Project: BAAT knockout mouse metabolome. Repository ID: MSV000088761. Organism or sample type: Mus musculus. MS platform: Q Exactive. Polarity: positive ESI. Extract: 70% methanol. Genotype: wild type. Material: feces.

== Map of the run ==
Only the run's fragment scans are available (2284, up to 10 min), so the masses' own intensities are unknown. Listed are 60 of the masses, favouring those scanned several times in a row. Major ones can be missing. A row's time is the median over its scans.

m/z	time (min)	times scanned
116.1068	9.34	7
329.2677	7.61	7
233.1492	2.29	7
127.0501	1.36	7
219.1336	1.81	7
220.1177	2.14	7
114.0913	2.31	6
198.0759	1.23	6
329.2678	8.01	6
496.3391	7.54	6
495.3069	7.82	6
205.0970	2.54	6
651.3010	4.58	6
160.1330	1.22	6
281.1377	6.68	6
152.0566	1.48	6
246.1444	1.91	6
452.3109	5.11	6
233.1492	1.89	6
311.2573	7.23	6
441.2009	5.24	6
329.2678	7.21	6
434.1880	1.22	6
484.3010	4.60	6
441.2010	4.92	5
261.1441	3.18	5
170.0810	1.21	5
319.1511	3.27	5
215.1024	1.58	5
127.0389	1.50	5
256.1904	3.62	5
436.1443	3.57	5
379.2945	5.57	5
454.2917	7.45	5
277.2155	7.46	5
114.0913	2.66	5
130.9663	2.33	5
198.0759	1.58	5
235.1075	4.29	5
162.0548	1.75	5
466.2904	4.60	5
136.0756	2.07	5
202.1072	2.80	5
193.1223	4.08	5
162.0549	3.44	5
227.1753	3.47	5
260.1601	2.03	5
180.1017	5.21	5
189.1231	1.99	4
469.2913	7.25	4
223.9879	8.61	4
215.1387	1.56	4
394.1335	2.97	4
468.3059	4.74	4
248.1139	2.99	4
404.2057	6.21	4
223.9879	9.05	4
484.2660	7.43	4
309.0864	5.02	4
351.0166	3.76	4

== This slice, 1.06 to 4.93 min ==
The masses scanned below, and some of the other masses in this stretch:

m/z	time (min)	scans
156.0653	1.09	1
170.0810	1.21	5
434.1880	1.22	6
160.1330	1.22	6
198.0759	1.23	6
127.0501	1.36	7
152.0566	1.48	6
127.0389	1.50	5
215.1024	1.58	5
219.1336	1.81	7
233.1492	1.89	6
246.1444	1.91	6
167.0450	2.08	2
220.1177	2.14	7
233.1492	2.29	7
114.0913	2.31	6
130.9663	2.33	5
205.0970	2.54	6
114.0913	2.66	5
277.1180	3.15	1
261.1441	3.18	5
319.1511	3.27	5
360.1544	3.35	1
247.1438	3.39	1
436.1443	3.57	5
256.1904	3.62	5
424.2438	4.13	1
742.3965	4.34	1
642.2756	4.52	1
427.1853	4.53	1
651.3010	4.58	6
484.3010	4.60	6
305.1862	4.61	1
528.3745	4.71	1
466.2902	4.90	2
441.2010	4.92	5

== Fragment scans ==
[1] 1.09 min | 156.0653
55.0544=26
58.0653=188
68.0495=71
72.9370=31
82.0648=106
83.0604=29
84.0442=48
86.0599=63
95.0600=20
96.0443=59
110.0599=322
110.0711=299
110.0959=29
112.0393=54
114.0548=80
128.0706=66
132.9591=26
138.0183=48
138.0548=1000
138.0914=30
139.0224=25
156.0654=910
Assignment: Ion formula C7H10NO3+; adduct and structure open. (p = 0.96).
Annotated peaks:
  58.0653 C3H8N+ (loss of C4H2O3)
  68.0495 C4H6N+ (loss of C3H4O3)
  82.0648 C5H8N+ (loss of C2H2O3)
  84.0442 C4H6NO+ (loss of C3H4O2)
  86.0599 C4H8NO+ (loss of C3H2O2)
  96.0443 C5H6NO+ (loss of C2H4O2)
  110.0599 C6H8NO+ (loss of CH2O2)
  112.0393 C5H6NO2+ (loss of C2H4O)
  114.0548 C5H8NO2+ (loss of C2H2O)
  128.0706 C6H10NO2+ (loss of CO)
  138.0548 C7H8NO2+ (loss of H2O)
  156.0654 C7H10NO3+ precursor
Ranked candidates for C7H11NO4 [M+H-H2O]+:
  4-amino-5,6-dioxoheptanoic acid, CC(=O)C(=O)C(N)CCC(=O)O (19%)
  CC(=O)C(=O)NCCCC(=O)O (in silico) (7%)
  other (74%)

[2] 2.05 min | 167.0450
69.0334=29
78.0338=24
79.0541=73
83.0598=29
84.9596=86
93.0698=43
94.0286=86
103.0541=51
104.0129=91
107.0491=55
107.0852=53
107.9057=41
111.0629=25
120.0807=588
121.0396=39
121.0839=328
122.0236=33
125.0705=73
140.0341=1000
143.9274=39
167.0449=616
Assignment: Ion C7H7N2O3+, likely [M+H]+ of C7H6N2O3; structure open. (p = 0.98).
Annotated peaks:
  79.0541 C6H7+ (loss of CN2O3)
  94.0286 C5H4NO+ (loss of C2H3NO2)
  140.0341 C6H6NO3+ (loss of HCN)
  167.0449 C7H7N2O3+ precursor
Ranked candidates for C7H6N2O3 [M+H]+:
  6-carbamoylpyridine-2-carboxylic acid, NC(=O)c1cccc(C(=O)O)n1 (14%)
  2-carbamoylpyridine-4-carboxylic acid, NC(=O)c1cc(C(=O)O)ccn1 (5%)
  other (81%)

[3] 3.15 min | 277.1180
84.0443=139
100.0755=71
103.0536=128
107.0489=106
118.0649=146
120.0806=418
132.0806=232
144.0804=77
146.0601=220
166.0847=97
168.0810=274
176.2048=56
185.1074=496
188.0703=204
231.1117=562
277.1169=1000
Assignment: Ion formula C14H17N2O4+; adduct and structure open. (p = 0.99).
Annotated peaks:
  84.0443 C4H6NO+
  100.0755 C5H10NO+
  103.0536 C8H7+
  107.0489 C7H7O+
  118.0649 C8H8N+
  120.0806 C8H10N+
  132.0806 C9H10N+
  144.0804 C10H10N+
  146.0601 C9H8NO+
  168.0810 C12H10N+
  185.1074 C12H13N2+ (loss of C2H4O4)
  188.0703 C11H10NO2+ (loss of C3H7NO2)
  231.1117 C13H15N2O2+ (loss of CH2O2)
  277.1169 C14H17N2O4+ precursor

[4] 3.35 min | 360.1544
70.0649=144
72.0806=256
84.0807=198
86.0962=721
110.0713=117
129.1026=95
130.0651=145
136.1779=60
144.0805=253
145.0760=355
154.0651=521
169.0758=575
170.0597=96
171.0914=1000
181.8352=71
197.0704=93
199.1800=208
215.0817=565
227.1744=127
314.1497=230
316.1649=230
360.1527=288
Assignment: Ion C18H22N3O5+, likely [M+H]+ of C18H21N3O5; structure open. (p = 0.91).
Annotated peaks:
  70.0649 C4H8N+
  72.0806 C4H10N+
  84.0807 C5H10N+
  86.0962 C5H12N+
  110.0713 C5H8N3+
  129.1026 C6H13N2O+
  130.0651 C9H8N+
  144.0805 C10H10N+
  145.0760 C9H9N2+
  154.0651 C11H8N+
  169.0758 C11H9N2+
  170.0597 C11H8NO+
  171.0914 C11H11N2+
  197.0704 C12H9N2O+
  215.0817 C12H11N2O2+
  314.1497 C17H20N3O3+ (loss of CH2O2)
  316.1649 C17H22N3O3+ (loss of CO2)
  360.1527 C18H22N3O5+ precursor
Ranked candidates for C18H21N3O5 [M+H]+:
  CC(C)C(NC(=O)C1Cc2c([nH]c3ccccc23)C(C(=O)O)N1)C(=O)O (in silico) (10%)
  other (90%)

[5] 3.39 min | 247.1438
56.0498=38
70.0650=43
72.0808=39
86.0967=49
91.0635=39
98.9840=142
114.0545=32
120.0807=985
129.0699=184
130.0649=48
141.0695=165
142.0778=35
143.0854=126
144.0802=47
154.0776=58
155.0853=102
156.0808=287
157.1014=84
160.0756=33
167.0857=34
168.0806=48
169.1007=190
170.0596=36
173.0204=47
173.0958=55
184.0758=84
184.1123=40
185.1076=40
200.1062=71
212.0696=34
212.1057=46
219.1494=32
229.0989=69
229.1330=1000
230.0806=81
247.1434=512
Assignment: Best ion formula, uncertain: C14H19N2O2+. (p = 0.84).
Annotated peaks:
  70.0650 C4H8N+
  86.0967 C5H12N+
  120.0807 C8H10N+
  129.0699 C10H9+
  130.0649 C9H8N+
  141.0695 C11H9+
  143.0854 C11H11+
  144.0802 C10H10N+
  155.0853 C12H11+ (loss of C2H8N2O2)
  156.0808 C11H10N+ (loss of C3H9NO2)
  157.1014 C12H13+ (loss of C2H6N2O2)
  168.0806 C12H10N+
  169.1007 C13H13+ (loss of CH6N2O2)
  173.0958 C12H13O+ (loss of C2H6N2O)
  184.0758 C12H10NO+
  184.1123 C13H14N+ (loss of CH5NO2)
  200.1062 C13H14NO+ (loss of CH5NO)
  212.1057 C14H14NO+ (loss of H2O + NH3)
  229.1330 C14H17N2O+ (loss of H2O)
  247.1434 C14H19N2O2+ precursor

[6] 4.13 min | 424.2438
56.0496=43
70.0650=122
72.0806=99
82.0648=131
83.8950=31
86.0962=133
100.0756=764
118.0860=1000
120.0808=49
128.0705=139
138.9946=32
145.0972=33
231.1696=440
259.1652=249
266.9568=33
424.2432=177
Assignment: Ion C21H34N3O6+, likely [M+H]+ of C21H33N3O6; structure open. (p = 0.98). Likely class: Carboxylic acids and derivatives.
Annotated peaks:
  56.0496 C3H6N+
  70.0650 C4H8N+
  72.0806 C4H10N+
  82.0648 C5H8N+
  86.0962 C5H12N+
  100.0756 C5H10NO+
  118.0860 C5H12NO2+
  120.0808 C8H10N+
  128.0705 C6H10NO2+
  231.1696 C11H23N2O3+
  259.1652 C12H23N2O4+
  424.2432 C21H34N3O6+ precursor

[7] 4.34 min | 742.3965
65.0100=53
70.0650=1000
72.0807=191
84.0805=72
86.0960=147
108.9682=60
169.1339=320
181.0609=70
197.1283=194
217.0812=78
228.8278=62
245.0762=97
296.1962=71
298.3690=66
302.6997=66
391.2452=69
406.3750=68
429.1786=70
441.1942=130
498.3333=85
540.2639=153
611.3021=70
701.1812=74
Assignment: Ion C33H56N7O12+, likely [M+H]+ of C33H55N7O12; structure open. (p = 0.96).
Annotated peaks:
  70.0650 C4H8N+
  72.0807 C4H10N+
  84.0805 C5H10N+
  86.0960 C5H12N+
  169.1339 C9H17N2O+
  181.0609 C8H9N2O3+
  197.1283 C10H17N2O2+
  217.0812 C8H13N2O5+
  245.0762 C9H13N2O6+
  296.1962 C15H26N3O3+
  391.2452 C19H31N6O3+
  406.3750 C20H48N5O3+
  441.1942 C14H29N6O10+
  540.2639 C24H38N5O9+
  611.3021 C27H43N6O10+

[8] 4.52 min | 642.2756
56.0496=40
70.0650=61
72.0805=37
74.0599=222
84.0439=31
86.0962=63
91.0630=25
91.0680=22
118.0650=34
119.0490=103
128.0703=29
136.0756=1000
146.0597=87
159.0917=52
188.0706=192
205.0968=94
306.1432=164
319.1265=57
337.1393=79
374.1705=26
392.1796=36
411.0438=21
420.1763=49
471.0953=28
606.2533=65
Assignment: Ion C31H40N5O10+, likely [M+H]+ of C31H39N5O10; structure open. (p = 0.99).
Annotated peaks:
  70.0650 C4H8N+
  74.0599 C3H8NO+
  86.0962 C5H12N+
  119.0490 C8H7O+
  136.0756 C8H10NO+
  146.0597 C9H8NO+
  159.0917 C10H11N2+
  188.0706 C11H10NO2+
  205.0968 C11H13N2O2+
  337.1393 C16H21N2O6+
  420.1763 C20H26N3O7+
  606.2533 C31H36N5O8+ (loss of 2 H2O)
Ranked candidates for C31H39N5O10 [M+H]+:
  CC(O)C(=O)NC(C(=O)NC(Cc1ccc(O)cc1)C(=O)NC(C(=O)NC(Cc1c[nH]c2ccccc12)C(=O)O)C(C)O)C(C)O (in silico) (21%)
  other (79%)

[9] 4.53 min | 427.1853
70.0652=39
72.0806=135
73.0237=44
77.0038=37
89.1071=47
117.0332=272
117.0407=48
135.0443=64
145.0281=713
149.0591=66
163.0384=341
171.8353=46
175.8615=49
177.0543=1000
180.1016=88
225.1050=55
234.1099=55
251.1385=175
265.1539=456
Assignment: Ion C23H27N2O6+, likely [M+H]+ of C23H26N2O6; structure open. (p = 0.97).
Annotated peaks:
  72.0806 C4H10N+
  89.1071 C4H13N2+
  117.0332 C8H5O+
  135.0443 C8H7O2+
  145.0281 C9H5O2+
  149.0591 C9H9O2+
  163.0384 C9H7O3+
  177.0543 C10H9O3+
  180.1016 C10H14NO2+
  251.1385 C13H19N2O3+
  265.1539 C14H21N2O3+
Ranked candidates for C23H26N2O6 [M+H]+:
  COc1cc(C=CC(=O)NCCCCNC(=O)C=Cc2ccc(O)c(O)c2)ccc1O (in silico) (20%)
  other (80%)

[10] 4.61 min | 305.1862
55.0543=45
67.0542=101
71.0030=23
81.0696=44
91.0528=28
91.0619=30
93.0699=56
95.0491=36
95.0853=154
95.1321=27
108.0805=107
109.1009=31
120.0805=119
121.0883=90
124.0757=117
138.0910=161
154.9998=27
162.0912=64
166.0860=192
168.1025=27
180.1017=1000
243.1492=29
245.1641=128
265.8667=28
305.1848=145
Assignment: Ion formula C17H25N2O3+; adduct and structure open. (p = 0.98).
Annotated peaks:
  55.0543 C4H7+
  67.0542 C5H7+
  81.0696 C6H9+
  93.0699 C7H9+
  95.0853 C7H11+
  108.0805 C7H10N+
  120.0805 C8H10N+
  124.0757 C7H10NO+
  138.0910 C8H12NO+
  162.0912 C10H12NO+
  166.0860 C9H12NO2+
  180.1017 C10H14NO2+
  245.1641 C15H21N2O+ (loss of C2H4O2)
  305.1848 C17H25N2O3+ precursor

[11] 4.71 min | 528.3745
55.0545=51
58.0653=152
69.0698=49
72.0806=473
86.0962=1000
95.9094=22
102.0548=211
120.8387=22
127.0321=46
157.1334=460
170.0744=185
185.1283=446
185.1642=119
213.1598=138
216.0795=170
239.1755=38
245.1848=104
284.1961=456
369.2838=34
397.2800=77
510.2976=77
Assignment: Ion C26H50N5O6+, likely [M+H]+ of C26H49N5O6; structure open. (p = 0.98).
Annotated peaks:
  55.0545 C4H7+
  58.0653 C3H8N+
  69.0698 C5H9+
  72.0806 C4H10N+
  86.0962 C5H12N+
  102.0548 C4H8NO2+
  157.1334 C8H17N2O+
  185.1283 C9H17N2O2+
  185.1642 C10H21N2O+
  213.1598 C11H21N2O2+
  216.0795 C16H10N+
  245.1848 C12H25N2O3+
  284.1961 C14H26N3O3+
  397.2800 C20H37N4O4+

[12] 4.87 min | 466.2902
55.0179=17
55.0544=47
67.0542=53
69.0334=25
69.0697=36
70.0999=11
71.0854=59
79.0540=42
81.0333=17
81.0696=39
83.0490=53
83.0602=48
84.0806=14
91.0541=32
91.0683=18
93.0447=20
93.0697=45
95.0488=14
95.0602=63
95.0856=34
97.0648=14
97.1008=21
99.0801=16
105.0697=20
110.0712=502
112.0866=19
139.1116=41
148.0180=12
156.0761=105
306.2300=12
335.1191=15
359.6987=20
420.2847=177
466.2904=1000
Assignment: Best ion formula, uncertain: C24H40N3O6+. (p = 0.64).
Annotated peaks:
  55.0544 C4H7+
  67.0542 C5H7+
  69.0334 C4H5O+
  69.0697 C5H9+
  71.0854 C5H11+
  79.0540 C6H7+
  81.0696 C6H9+
  83.0490 C5H7O+
  83.0602 C4H7N2+
  91.0541 C7H7+
  93.0697 C7H9+
  95.0602 C5H7N2+
  95.0856 C7H11+
  97.1008 C7H13+
  110.0712 C5H8N3+
  139.1116 C9H15O+
  156.0761 C6H10N3O2+
  420.2847 C23H38N3O4+ (loss of CH2O2)
  466.2904 C24H40N3O6+ precursor

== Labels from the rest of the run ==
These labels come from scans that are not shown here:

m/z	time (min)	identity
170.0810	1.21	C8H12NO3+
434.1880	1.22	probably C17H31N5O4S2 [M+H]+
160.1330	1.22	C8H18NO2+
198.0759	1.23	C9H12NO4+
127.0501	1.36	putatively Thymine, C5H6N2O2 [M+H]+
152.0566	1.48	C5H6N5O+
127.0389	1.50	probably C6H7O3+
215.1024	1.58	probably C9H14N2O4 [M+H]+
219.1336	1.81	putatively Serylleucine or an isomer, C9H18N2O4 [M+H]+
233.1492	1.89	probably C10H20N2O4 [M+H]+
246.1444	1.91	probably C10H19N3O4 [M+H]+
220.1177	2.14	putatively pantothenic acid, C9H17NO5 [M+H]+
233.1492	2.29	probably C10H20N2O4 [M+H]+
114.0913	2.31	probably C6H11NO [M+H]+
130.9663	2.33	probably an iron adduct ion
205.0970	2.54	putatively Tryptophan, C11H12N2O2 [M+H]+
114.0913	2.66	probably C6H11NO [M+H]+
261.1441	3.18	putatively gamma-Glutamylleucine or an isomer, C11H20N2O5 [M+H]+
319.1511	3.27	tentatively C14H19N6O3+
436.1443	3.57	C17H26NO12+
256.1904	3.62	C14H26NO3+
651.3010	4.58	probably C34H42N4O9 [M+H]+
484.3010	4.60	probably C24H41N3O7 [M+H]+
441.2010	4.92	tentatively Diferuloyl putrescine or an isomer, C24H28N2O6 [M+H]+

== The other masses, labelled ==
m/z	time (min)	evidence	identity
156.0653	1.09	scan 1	C7H10NO3+
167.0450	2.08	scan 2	probably C7H6N2O3 [M+H]+
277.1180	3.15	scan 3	C14H17N2O4+
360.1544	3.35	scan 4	probably C18H21N3O5 [M+H]+
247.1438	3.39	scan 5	tentatively C14H19N2O2+
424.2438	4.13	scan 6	probably C21H33N3O6 [M+H]+
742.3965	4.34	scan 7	probably C33H55N7O12 [M+H]+
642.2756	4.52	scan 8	probably C31H39N5O10 [M+H]+
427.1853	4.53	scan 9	probably C23H26N2O6 [M+H]+
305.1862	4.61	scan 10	C17H25N2O3+
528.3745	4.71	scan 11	probably C26H49N5O6 [M+H]+
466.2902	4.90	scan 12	tentatively C24H40N3O6+